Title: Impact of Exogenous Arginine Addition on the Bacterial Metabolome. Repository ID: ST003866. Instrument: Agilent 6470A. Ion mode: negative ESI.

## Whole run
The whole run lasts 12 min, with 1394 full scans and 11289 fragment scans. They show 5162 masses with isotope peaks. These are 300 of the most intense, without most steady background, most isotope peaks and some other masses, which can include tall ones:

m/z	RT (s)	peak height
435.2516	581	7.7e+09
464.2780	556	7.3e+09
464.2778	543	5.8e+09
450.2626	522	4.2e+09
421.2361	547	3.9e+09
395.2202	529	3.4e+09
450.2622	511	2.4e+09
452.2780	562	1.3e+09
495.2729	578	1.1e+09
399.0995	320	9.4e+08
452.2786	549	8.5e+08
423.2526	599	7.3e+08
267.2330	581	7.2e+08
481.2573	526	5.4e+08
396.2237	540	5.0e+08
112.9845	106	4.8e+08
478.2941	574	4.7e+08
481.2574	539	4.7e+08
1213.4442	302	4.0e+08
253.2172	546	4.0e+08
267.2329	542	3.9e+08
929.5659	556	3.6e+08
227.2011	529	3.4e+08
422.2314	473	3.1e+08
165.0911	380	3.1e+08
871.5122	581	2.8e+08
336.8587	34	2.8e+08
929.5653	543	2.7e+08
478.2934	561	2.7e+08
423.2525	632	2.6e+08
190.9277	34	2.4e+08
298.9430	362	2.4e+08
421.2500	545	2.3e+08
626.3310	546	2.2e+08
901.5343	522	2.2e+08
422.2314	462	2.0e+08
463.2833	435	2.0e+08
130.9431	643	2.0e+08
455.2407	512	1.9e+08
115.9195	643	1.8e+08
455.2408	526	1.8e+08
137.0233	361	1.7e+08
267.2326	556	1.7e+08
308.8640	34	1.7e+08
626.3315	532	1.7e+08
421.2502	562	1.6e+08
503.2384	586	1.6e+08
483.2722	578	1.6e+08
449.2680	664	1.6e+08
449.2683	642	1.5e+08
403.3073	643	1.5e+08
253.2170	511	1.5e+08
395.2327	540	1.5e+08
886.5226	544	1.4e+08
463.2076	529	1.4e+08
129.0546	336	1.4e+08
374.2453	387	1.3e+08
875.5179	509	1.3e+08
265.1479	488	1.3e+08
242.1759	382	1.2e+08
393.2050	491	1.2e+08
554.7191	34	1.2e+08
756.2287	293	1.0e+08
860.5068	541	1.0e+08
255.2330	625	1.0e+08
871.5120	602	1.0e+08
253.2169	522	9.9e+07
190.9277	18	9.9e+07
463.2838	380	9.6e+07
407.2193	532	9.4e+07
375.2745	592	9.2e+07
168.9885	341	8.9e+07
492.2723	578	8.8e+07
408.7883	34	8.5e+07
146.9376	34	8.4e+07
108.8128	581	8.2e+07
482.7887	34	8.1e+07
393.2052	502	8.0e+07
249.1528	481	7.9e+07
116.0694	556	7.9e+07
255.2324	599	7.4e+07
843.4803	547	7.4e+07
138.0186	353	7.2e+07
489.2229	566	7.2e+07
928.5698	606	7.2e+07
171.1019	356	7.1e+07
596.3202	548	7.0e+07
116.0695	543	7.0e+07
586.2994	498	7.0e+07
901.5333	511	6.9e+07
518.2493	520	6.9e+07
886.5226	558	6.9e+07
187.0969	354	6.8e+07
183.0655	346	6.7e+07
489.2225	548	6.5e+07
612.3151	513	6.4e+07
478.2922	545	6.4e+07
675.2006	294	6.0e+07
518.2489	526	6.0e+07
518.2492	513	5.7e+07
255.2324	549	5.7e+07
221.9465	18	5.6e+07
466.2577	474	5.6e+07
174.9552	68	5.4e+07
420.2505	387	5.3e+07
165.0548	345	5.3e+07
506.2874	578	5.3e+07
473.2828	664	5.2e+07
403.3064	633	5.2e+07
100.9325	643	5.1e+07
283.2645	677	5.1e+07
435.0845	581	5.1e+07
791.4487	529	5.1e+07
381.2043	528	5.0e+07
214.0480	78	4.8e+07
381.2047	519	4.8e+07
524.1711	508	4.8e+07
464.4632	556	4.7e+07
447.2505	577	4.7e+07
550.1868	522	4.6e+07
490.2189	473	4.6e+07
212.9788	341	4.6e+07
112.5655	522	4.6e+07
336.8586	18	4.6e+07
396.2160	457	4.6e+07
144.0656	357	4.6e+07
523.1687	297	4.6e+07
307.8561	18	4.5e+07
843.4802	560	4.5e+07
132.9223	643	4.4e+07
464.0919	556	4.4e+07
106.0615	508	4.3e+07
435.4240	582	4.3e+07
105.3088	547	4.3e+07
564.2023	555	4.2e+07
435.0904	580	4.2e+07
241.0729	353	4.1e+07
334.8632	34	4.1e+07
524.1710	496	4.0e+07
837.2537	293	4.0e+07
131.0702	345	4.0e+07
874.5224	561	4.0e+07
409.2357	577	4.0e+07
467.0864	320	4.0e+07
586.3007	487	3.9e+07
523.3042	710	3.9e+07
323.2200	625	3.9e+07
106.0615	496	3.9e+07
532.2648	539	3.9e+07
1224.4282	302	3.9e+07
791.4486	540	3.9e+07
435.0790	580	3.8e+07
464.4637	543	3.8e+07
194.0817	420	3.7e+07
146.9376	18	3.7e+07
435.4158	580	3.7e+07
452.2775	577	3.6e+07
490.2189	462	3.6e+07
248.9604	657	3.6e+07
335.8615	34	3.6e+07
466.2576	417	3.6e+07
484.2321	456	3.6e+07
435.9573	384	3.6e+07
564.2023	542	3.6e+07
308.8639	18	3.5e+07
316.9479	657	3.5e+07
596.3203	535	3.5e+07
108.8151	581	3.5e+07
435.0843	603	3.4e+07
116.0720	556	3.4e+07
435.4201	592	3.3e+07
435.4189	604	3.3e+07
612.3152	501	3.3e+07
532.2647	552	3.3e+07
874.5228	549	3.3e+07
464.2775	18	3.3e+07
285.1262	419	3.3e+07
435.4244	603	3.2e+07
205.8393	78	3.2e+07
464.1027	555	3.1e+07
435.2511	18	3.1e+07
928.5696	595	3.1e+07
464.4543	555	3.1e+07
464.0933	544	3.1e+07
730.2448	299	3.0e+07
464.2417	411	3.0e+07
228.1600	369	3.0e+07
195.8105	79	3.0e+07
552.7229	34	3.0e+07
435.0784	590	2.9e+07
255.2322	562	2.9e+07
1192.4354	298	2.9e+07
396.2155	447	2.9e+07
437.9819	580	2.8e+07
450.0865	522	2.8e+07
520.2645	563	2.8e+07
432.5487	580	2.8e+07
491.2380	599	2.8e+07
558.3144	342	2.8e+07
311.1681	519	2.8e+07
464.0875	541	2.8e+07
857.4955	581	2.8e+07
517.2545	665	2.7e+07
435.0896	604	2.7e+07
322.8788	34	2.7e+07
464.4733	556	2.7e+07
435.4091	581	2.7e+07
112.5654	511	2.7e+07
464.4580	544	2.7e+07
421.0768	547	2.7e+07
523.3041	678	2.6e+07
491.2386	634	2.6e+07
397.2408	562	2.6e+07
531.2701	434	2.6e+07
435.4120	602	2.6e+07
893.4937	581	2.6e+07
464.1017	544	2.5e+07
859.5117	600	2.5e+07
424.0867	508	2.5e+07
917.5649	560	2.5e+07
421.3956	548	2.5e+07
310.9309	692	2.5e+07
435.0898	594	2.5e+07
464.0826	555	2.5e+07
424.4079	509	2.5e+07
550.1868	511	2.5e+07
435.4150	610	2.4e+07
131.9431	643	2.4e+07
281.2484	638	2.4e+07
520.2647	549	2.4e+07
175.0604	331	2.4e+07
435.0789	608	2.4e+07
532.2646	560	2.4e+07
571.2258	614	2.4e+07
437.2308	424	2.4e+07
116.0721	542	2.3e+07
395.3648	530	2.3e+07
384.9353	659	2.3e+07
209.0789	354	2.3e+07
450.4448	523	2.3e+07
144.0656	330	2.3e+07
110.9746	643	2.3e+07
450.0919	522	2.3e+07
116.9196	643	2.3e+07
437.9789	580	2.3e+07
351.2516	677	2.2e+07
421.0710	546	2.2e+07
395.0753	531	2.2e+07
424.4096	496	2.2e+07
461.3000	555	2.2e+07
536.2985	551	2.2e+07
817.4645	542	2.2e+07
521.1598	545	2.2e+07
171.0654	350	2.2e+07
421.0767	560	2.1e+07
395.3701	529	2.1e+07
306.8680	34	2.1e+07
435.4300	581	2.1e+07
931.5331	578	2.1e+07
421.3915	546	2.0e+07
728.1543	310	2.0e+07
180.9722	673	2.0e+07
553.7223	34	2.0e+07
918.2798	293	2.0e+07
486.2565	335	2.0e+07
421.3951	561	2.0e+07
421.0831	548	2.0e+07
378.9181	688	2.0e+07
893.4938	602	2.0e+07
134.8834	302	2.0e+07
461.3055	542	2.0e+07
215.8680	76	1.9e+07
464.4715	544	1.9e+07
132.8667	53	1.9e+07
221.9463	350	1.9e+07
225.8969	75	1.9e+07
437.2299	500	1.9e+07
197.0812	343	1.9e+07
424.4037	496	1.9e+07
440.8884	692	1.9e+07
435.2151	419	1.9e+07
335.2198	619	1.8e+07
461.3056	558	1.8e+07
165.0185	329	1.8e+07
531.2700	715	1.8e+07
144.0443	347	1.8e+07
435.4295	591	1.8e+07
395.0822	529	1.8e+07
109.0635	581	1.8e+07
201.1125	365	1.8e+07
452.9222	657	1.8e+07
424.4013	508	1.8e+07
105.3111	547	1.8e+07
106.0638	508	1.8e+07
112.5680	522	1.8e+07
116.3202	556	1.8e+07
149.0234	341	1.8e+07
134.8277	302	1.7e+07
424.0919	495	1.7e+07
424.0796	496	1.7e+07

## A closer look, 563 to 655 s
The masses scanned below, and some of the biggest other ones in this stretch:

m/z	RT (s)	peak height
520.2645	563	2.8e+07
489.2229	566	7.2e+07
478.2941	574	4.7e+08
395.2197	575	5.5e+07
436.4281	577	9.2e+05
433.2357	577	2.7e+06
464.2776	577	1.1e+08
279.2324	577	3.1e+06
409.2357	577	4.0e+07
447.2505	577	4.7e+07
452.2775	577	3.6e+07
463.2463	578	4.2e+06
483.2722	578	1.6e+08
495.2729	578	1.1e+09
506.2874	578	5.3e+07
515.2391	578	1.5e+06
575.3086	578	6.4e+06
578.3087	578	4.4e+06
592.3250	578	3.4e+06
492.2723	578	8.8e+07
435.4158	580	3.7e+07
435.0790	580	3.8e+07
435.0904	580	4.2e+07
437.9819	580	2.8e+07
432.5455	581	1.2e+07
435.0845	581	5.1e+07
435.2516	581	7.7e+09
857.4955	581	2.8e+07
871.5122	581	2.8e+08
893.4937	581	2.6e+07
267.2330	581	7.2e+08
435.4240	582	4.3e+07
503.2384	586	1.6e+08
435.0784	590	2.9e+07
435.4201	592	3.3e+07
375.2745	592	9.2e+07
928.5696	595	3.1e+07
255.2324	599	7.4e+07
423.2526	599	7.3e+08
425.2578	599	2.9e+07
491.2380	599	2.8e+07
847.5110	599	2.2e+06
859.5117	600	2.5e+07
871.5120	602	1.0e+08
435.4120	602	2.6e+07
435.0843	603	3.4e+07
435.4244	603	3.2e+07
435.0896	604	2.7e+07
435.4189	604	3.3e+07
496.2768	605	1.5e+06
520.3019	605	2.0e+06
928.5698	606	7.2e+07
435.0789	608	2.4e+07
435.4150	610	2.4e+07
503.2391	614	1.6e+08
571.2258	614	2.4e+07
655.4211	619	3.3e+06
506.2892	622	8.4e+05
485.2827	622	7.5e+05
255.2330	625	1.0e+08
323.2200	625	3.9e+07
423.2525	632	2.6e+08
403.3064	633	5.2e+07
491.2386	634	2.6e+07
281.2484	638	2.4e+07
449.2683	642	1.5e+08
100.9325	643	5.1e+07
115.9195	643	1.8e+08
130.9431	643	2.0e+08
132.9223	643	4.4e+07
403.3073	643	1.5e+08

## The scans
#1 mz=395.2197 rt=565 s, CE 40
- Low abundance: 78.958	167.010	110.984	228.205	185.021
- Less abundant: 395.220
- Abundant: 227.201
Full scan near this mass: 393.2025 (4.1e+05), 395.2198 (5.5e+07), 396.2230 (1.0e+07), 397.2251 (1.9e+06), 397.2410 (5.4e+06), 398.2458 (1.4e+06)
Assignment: Ion C18H36O7P-, likely [M-H]- of C18H37O7P; structure open. Estimated probability 0.98. Likely class: Glycerophospholipids.
Candidates for C18H37O7P [M-H]-, with the chance of each: CCCCCCCCCCCCCC(=O)OCC(O)COP(=O)(O)OC (in silico), p=0.14 | (2-methoxy-3-phosphonooxypropyl) tetradecanoate, CCCCCCCCCCCCCC(=O)OCC(COP(=O)(O)O)OC, p=0.05 | CCCCCCCCCCCCCC(=O)OC(CO)COP(=O)(O)OC (in silico), p=0.04 | none of these, p=0.77
Peak assignments: 78.958: O3P- | 110.984: CH4O4P- | 167.010: C4H8O5P- | 227.201: C14H27O2- (C4H9O5P lost) | 395.220: precursor

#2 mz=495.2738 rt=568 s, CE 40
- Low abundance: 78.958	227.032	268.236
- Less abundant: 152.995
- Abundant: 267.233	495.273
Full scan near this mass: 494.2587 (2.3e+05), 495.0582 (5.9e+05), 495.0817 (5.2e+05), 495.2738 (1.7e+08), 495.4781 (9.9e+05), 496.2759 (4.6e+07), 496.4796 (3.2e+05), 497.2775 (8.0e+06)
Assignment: Level 3: LPG 17:1 | C23H45O9P | [M-H]-.
Peak assignments: 78.958: O3P- | 152.995: C3H6O5P- | 267.233: C17H31O2- | 495.273: precursor

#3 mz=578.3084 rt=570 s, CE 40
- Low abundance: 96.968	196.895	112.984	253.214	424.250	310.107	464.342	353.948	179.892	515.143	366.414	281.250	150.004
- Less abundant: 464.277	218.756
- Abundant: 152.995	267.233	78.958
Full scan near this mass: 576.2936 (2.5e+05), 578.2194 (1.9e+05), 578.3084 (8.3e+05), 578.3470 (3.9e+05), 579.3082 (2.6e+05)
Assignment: [M-H]- of PS 21:1, C27H50NO10P. Estimated probability 0.93.
Peak assignments: 78.958: O3P- | 96.968: H2O4P- | 152.995: C3H6O5P- | 267.233: C17H31O2- | 464.277: C22H43NO7P- (C5H6O3 lost)

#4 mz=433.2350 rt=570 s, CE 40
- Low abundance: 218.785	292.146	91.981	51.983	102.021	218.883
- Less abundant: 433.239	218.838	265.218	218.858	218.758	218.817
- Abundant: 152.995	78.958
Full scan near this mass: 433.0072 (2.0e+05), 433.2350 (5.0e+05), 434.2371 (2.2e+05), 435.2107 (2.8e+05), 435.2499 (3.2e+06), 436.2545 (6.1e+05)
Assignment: Probably LPA 18:2, C21H39O7P, as [M-H]-. Estimated probability 0.74.
Peak assignments: 78.958: O3P- | 152.995: C3H6O5P- | 433.239: precursor

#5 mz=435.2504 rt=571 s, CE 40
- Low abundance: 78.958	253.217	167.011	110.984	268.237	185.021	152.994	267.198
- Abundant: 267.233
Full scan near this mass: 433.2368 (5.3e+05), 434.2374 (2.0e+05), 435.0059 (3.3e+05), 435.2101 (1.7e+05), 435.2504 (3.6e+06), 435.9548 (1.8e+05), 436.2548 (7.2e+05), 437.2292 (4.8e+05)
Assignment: [M-H]- of LPA 18:1, C21H41O7P. Estimated probability 0.94.
Peak assignments: 78.958: O3P- | 167.011: C4H8O5P- | 253.217: C16H29O2- (C5H11O5P lost) | 267.233: C17H31O2- (C4H9O5P lost)

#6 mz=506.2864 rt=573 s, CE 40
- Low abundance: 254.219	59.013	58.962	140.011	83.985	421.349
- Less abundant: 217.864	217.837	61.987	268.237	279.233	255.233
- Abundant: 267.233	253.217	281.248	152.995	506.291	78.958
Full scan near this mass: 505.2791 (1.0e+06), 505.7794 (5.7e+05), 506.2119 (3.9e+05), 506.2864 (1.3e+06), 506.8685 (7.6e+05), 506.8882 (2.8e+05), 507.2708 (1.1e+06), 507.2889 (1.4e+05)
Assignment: The ion is C24H45NO8P-. Estimated probability 1.00.
Peak assignments: 59.013: C2H3O2- | 78.958: O3P- | 140.011: C2H7NO4P- | 152.995: C3H6O5P- | 253.217: C16H29O2- | 255.233: C16H31O2- | 267.233: C17H31O2- | 279.233: C18H31O2- | 281.248: C18H33O2- | 506.291: precursor

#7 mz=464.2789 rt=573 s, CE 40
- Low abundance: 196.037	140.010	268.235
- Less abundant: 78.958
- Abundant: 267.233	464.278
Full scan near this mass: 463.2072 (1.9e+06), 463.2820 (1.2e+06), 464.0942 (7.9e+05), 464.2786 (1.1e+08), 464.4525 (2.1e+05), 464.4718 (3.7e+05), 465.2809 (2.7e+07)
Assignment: LPE 17:1, C22H44NO7P, [M-H]-; lysophosphatidylethanolamine by its class-specific fragments. The chain is known only by its carbons and double bonds.
Peak assignments: 78.958: O3P- | 140.010: C2H7NO4P- | 196.037: C5H11NO5P- | 267.233: C17H31O2- (C5H12NO5P lost) | 464.278: precursor

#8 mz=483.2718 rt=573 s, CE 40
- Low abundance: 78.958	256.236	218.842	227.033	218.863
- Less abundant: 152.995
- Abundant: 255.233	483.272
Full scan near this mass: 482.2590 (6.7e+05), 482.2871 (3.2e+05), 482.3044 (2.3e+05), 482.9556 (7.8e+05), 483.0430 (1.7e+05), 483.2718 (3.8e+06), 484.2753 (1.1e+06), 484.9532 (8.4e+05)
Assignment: LPG 16:0, C22H45O9P, [M-H]-; lysophosphatidylglycerol by its class-specific fragments.
Peak assignments: 78.958: O3P- | 152.995: C3H6O5P- | 255.233: C16H31O2- | 483.272: precursor

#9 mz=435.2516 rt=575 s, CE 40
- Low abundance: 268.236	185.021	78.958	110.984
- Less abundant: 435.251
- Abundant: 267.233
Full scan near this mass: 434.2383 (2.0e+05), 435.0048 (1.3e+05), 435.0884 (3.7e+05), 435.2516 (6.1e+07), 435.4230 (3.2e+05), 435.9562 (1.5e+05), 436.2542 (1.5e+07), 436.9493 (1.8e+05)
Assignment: [M-H]- of LPA 18:1, C21H41O7P. Estimated probability 0.94.
Peak assignments: 267.233: C17H31O2- (C4H9O5P lost) | 435.251: precursor

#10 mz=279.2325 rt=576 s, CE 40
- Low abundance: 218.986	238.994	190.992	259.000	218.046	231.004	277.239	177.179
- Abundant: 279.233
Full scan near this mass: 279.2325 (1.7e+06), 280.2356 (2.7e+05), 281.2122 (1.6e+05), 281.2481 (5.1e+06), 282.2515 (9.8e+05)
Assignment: Tentative composition C18H31O2-. May be an in-source fragment.

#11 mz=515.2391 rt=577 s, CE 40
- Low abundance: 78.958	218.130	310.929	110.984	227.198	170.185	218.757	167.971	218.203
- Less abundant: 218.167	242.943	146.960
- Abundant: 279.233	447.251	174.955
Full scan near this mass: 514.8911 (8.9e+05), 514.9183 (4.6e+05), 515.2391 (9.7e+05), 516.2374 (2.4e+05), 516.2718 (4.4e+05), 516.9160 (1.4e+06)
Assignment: Elutes with scan 4, and together they fit one molecule, C21H39O7P, as [M-H]- there and [M-H+CH3COONa]- here. Without that clue: A weak lead: LPG 17:2, C23H43O9P, [M+Na-2H]-. This ion alone may not settle the call. Estimated probability 0.71. The spectrum may be mixed.
Peak assignments: 78.958: O3P- | 218.167: C15H22O-• | 279.233: C18H31O2- | 447.251: C22H40O7P- (CHNaO2 lost)

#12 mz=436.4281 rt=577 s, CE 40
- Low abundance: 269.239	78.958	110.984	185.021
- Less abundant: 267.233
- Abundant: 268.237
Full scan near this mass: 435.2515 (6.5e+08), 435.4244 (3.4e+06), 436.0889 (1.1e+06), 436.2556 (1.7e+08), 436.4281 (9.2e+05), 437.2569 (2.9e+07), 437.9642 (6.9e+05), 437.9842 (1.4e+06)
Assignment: Tentative formulas, best first: C27H54N3O-, score 0.20. The spectrum may be mixed.

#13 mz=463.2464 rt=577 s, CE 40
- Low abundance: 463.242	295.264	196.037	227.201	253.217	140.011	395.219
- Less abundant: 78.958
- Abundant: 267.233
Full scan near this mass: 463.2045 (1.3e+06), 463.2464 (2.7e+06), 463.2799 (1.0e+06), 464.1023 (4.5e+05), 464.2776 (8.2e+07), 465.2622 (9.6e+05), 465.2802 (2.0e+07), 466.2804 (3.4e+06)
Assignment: A weak lead: PA 19:1, C22H41O8P, [M-H]-. Estimated probability 0.57.
Peak assignments: 78.958: O3P- | 227.201: C14H27O2- | 267.233: C17H31O2- (C5H9O6P lost) | 295.264: C19H35O2- (C3H5O6P lost) | 463.242: precursor

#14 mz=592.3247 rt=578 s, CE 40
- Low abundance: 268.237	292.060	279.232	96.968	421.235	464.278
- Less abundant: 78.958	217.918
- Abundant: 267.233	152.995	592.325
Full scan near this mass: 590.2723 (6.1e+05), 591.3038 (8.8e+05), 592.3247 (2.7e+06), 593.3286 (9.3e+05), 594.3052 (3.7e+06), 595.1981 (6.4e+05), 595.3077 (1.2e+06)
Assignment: Ion C28H51NO10P-, likely [M-H]- of C28H52NO10P; structure open. Estimated probability 0.88.
Candidates for C28H52NO10P [M-H]-, with the chance of each: CCCCCCCC=CCCCCCCCC(=O)OCC(O)COP(=O)(O)OCC(NC(=O)CCCC)C(=O)O, p=0.28 | CCCCCCCC=CCCCCCCCC(=O)NC(COP(=O)(O)OCC(O)COC(=O)CCCC)C(=O)O, p=0.07 | CCCCCCCCC=CCCCCCCCC(=O)OCC(O)COP(=O)(O)OCC(NC(=O)CCC)C(=O)O, p=0.05 | CCCCCCC=CCCCCCCCC(=O)OCC(O)COP(=O)(O)OCC(NC(=O)CCCCC)C(=O)O, p=0.03 | none of these, p=0.57
Peak assignments: 78.958: O3P- | 152.995: C3H6O5P- | 267.233: C17H31O2- | 592.325: precursor

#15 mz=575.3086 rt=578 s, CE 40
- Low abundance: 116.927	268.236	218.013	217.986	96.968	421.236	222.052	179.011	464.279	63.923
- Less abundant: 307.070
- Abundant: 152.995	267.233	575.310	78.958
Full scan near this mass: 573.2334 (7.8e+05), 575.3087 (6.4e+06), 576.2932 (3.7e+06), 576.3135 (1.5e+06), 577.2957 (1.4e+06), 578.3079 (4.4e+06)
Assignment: Tentative composition C27H48N2O9P-. Estimated probability 0.75.
Peak assignments: 78.958: O3P- | 96.968: H2O4P- | 152.995: C3H6O5P- | 217.986: C6H5NO6P- | 222.052: C7H13NO5P- | 267.233: C17H31O2- | 421.236: C20H38O7P- (C7H10N2O2 lost) | 575.310: precursor

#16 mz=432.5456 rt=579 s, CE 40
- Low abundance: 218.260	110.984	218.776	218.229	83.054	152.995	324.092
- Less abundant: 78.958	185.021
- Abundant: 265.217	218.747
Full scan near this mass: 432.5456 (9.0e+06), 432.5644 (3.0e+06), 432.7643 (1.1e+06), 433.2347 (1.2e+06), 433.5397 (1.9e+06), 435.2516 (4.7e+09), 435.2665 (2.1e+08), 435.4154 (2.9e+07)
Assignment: Likely inorganic or metal-containing ion. A better scan would help confirm this. Estimated probability 0.76.

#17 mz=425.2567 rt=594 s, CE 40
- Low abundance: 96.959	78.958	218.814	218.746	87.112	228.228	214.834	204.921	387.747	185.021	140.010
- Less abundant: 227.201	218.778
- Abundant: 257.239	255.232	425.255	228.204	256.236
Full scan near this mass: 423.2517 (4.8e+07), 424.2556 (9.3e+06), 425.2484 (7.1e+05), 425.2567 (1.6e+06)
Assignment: Tentative composition C20H40O7P-. The selected precursor is its M+2 isotope peak. Estimated probability 0.58.

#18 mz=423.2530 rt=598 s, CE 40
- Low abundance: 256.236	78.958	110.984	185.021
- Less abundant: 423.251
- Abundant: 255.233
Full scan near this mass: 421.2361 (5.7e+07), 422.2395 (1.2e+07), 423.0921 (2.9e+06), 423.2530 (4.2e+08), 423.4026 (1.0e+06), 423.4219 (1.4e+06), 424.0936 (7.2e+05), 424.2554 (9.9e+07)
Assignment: Tentatively CCCCCCCCCCCCCCCC(=O)OCC(O)COP(=O)(O)OC or a related isomer (C20H41O7P, [M-H]-). Estimated probability 0.56.
Peak assignments: 255.233: C16H31O2- (C4H9O5P lost) | 423.251: precursor

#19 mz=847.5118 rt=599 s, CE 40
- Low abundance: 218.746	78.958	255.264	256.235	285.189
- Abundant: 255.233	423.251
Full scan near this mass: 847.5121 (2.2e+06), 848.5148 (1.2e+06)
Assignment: Elutes with scan 18, and the two masses fit one molecule, C20H41O7P, as [M-H]- there and [2M-H]- here. That would make the ion C40H81O14P2-.
Peak assignments: 78.958: O3P- | 255.233: C16H31O2-

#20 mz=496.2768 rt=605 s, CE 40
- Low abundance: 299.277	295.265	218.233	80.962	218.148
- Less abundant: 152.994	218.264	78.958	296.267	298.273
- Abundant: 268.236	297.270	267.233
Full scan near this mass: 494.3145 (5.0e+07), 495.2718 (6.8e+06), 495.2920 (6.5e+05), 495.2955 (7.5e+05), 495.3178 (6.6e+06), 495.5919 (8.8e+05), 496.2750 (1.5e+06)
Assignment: Tentative composition C23H44O9P-. The selected precursor is its M+1 isotope peak.

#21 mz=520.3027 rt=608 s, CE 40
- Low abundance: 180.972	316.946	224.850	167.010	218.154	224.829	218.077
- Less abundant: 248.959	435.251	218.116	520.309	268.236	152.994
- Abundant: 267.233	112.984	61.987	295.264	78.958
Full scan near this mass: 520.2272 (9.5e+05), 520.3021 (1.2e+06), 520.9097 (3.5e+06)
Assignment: Tentative composition C25H47NO8P-. This ion alone may not settle the call. Estimated probability 0.65. The spectrum may be mixed.
Peak assignments: 78.958: O3P- | 152.994: C3H6O5P- | 167.010: C4H8O5P- | 218.077: C5H17NO6P- | 218.154: C14H20NO- | 267.233: C17H31O2- | 295.264: C19H35O2- | 435.251: C21H40O7P- (C4H7NO lost)

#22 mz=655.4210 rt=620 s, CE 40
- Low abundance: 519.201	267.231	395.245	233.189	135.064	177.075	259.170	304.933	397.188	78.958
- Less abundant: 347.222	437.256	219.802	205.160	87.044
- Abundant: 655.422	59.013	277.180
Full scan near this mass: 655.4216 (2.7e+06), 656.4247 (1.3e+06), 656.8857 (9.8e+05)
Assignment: Tentatively CC(C)(C)c1cc(CCC(=O)OCC(CO)(CO)COC(=O)CCc2cc(C(C)(C)C)c(O)c(C(C)(C)C)c2)cc(C(C)(C)C)c1O (C39H60O8, [M-H]-). Estimated probability 0.69.
Candidates for C39H60O8 [M-H]-, with the chance of each: CC(C)(C)c1cc(CCC(=O)OCC(CO)(CO)COC(=O)CCc2cc(C(C)(C)C)c(O)c(C(C)(C)C)c2)cc(C(C)(C)C)c1O, p=0.69 | none of these, p=0.31
Peak assignments: 59.013: C2H3O2- | 87.044: C4H7O2- | 205.160: C14H21O- | 233.189: C16H25O- | 267.231: C17H31O2- | 277.180: C17H25O3- | 347.222: C21H31O4- | 655.422: precursor

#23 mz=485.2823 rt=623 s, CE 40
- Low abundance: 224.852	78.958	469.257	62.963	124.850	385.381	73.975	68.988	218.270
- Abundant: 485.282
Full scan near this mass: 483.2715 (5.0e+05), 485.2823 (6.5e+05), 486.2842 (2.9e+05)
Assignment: Tentative composition C29H42O4P-.

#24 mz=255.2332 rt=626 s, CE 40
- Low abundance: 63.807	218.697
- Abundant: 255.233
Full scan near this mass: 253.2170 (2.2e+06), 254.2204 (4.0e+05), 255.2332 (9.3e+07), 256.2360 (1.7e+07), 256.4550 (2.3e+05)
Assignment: Tentative composition C16H31O2-. This ion alone may not settle the call.

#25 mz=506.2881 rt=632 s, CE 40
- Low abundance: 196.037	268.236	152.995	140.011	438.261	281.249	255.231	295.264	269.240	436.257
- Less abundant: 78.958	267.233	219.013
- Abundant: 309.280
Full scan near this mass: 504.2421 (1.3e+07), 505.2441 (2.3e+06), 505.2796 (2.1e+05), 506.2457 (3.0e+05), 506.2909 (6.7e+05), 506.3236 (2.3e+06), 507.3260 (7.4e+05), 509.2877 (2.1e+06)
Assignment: Ion C24H45NO8P-, likely [M-H]- of C24H46NO8P; structure open. A better scan would help confirm this. Estimated probability 0.78. The spectrum may be mixed.
Candidates for C24H46NO8P [M-H]-, with the chance of each: CCCCCCCC=CCCCCCCCC(=O)OCC(O)COP(=O)(O)OCCNC(C)=O, p=0.09 | CCCCCCCC=CCCCCCCCC(=O)NCCOP(=O)(O)OCC(O)COC(C)=O, p=0.03 | none of these, p=0.88
Peak assignments: 78.958: O3P- | 140.011: C2H7NO4P- | 152.995: C3H6O5P- | 196.037: C5H11NO5P- | 267.233: C17H31O2- | 309.280: C20H37O2- (C4H8NO6P lost) | 438.261: C20H41NO7P- (C4H4O lost)

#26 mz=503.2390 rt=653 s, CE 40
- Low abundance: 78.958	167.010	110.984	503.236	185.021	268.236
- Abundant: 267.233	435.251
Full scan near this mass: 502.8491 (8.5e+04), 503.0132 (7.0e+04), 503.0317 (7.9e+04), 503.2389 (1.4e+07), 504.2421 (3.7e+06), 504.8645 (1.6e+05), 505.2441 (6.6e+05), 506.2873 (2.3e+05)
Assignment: Probably LPA 18:1, C21H41O7P, as [M-H+HCOONa]-. This ion alone may not settle the call. Estimated probability 0.71.
Peak assignments: 78.958: O3P- | 267.233: C17H31O2- | 435.251: C21H40O7P- (CHNaO2 lost) | 503.236: precursor

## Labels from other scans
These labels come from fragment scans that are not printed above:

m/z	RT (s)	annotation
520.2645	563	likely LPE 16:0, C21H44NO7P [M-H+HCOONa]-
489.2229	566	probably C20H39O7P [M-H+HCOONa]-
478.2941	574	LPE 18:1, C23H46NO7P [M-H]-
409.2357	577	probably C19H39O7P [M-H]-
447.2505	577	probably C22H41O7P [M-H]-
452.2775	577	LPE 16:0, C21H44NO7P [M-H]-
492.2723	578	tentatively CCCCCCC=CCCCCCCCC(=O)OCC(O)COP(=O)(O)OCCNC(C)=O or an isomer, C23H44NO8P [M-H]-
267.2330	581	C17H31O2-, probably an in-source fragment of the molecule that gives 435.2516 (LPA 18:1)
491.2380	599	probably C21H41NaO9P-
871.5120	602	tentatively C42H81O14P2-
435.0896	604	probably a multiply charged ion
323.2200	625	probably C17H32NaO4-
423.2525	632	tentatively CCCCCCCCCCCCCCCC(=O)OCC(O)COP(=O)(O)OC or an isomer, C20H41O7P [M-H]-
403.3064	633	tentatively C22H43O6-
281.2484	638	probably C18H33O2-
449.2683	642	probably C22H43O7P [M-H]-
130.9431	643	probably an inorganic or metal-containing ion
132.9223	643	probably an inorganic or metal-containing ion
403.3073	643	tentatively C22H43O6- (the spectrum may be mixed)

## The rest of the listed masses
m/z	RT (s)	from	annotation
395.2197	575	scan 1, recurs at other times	probably C18H37O7P [M-H]- (perhaps background, or a peak's tail)
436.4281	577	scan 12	no label
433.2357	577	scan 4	likely LPA 18:2, C21H39O7P [M-H]-
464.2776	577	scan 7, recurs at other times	LPE 17:1, C22H44NO7P [M-H]- (perhaps background, or a peak's tail)
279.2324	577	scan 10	tentatively C18H31O2-
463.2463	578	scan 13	tentatively PA 19:1, C22H41O8P [M-H]-
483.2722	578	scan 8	LPG 16:0, C22H45O9P [M-H]-
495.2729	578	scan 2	LPG 17:1, C23H45O9P [M-H]-
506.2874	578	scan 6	C24H45NO8P-
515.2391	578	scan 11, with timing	tentatively LPG 17:2, C23H43O9P [M+Na-2H]- (the spectrum may be mixed), though it may just be [M-H+CH3COONa]- of the molecule that gives 433.2357 (likely LPA 18:2)
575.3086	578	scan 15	tentatively C27H48N2O9P-
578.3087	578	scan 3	PS 21:1, C27H50NO10P [M-H]-
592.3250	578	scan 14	probably C28H52NO10P [M-H]-
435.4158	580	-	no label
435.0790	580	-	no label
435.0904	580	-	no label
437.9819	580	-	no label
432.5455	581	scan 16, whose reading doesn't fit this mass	no label
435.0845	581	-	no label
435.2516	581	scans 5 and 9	LPA 18:1, C21H41O7P [M-H]-
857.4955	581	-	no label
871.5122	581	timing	probably [2M-H]- of the molecule that gives 435.2516 (LPA 18:1)
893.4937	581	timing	probably [2M+Na-2H]- of the molecule that gives 435.2516 (LPA 18:1)
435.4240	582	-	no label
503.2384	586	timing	probably [M-H+HCOONa]- of the molecule that gives 435.2516 (LPA 18:1)
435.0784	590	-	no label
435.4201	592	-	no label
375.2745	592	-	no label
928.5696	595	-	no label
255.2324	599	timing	probably an in-source fragment of the molecule that gives 423.2526 (tentatively CCCCCCCCCCCCCCCC(=O)OCC(O)COP(=O)(O)OC or an isomer)
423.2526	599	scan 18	tentatively CCCCCCCCCCCCCCCC(=O)OCC(O)COP(=O)(O)OC or an isomer, C20H41O7P [M-H]-
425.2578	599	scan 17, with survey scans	probably an isotope peak of 423.2526
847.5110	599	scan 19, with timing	probably [2M-H]- of the molecule that gives 423.2526 (tentatively CCCCCCCCCCCCCCCC(=O)OCC(O)COP(=O)(O)OC or an isomer)
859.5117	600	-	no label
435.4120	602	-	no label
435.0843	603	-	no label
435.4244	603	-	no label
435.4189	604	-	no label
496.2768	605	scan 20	perhaps an isotope peak of C23H44O9P-
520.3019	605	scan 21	tentatively C25H47NO8P- (the spectrum may be mixed)
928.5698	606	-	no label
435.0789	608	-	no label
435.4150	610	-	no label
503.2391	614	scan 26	likely LPA 18:1, C21H41O7P [M-H+HCOONa]-
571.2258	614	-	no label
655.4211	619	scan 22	tentatively CC(C)(C)c1cc(CCC(=O)OCC(CO)(CO)COC(=O)CCc2cc(C(C)(C)C)c(O)c(C(C)(C)C)c2)cc(C(C)(C)C)c1O, C39H60O8 [M-H]-, usually a lab contaminant
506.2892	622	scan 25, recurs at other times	probably C24H46NO8P [M-H]- (the spectrum may be mixed) (perhaps background, or a peak's tail)
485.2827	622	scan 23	tentatively C29H42O4P-
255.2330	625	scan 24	tentatively C16H31O2-
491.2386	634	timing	probably [M-H+HCOONa]- of the molecule that gives 423.2525 (tentatively CCCCCCCCCCCCCCCC(=O)OCC(O)COP(=O)(O)OC or an isomer)
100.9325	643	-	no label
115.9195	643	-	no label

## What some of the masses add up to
- At 581 s, 5 masses probably come from one molecule, LPA 18:1 (C21H41O7P): 435.2516 [M-H]-, 503.2384 [M-H+HCOONa]-, 871.5122 [2M-H]-, 893.4937 [2M+Na-2H]- and 267.2330 fragment.
- At 599 s, 3 masses probably come from one molecule, tentatively CCCCCCCCCCCCCCCC(=O)OCC(O)COP(=O)(O)OC or an isomer (C20H41O7P): 423.2526 [M-H]-, 847.5110 [2M-H]- and 255.2324 fragment.
- At 632 s, 2 masses probably come from one molecule, tentatively CCCCCCCCCCCCCCCC(=O)OCC(O)COP(=O)(O)OC or an isomer (C20H41O7P): 423.2525 [M-H]- and 491.2386 [M-H+HCOONa]-.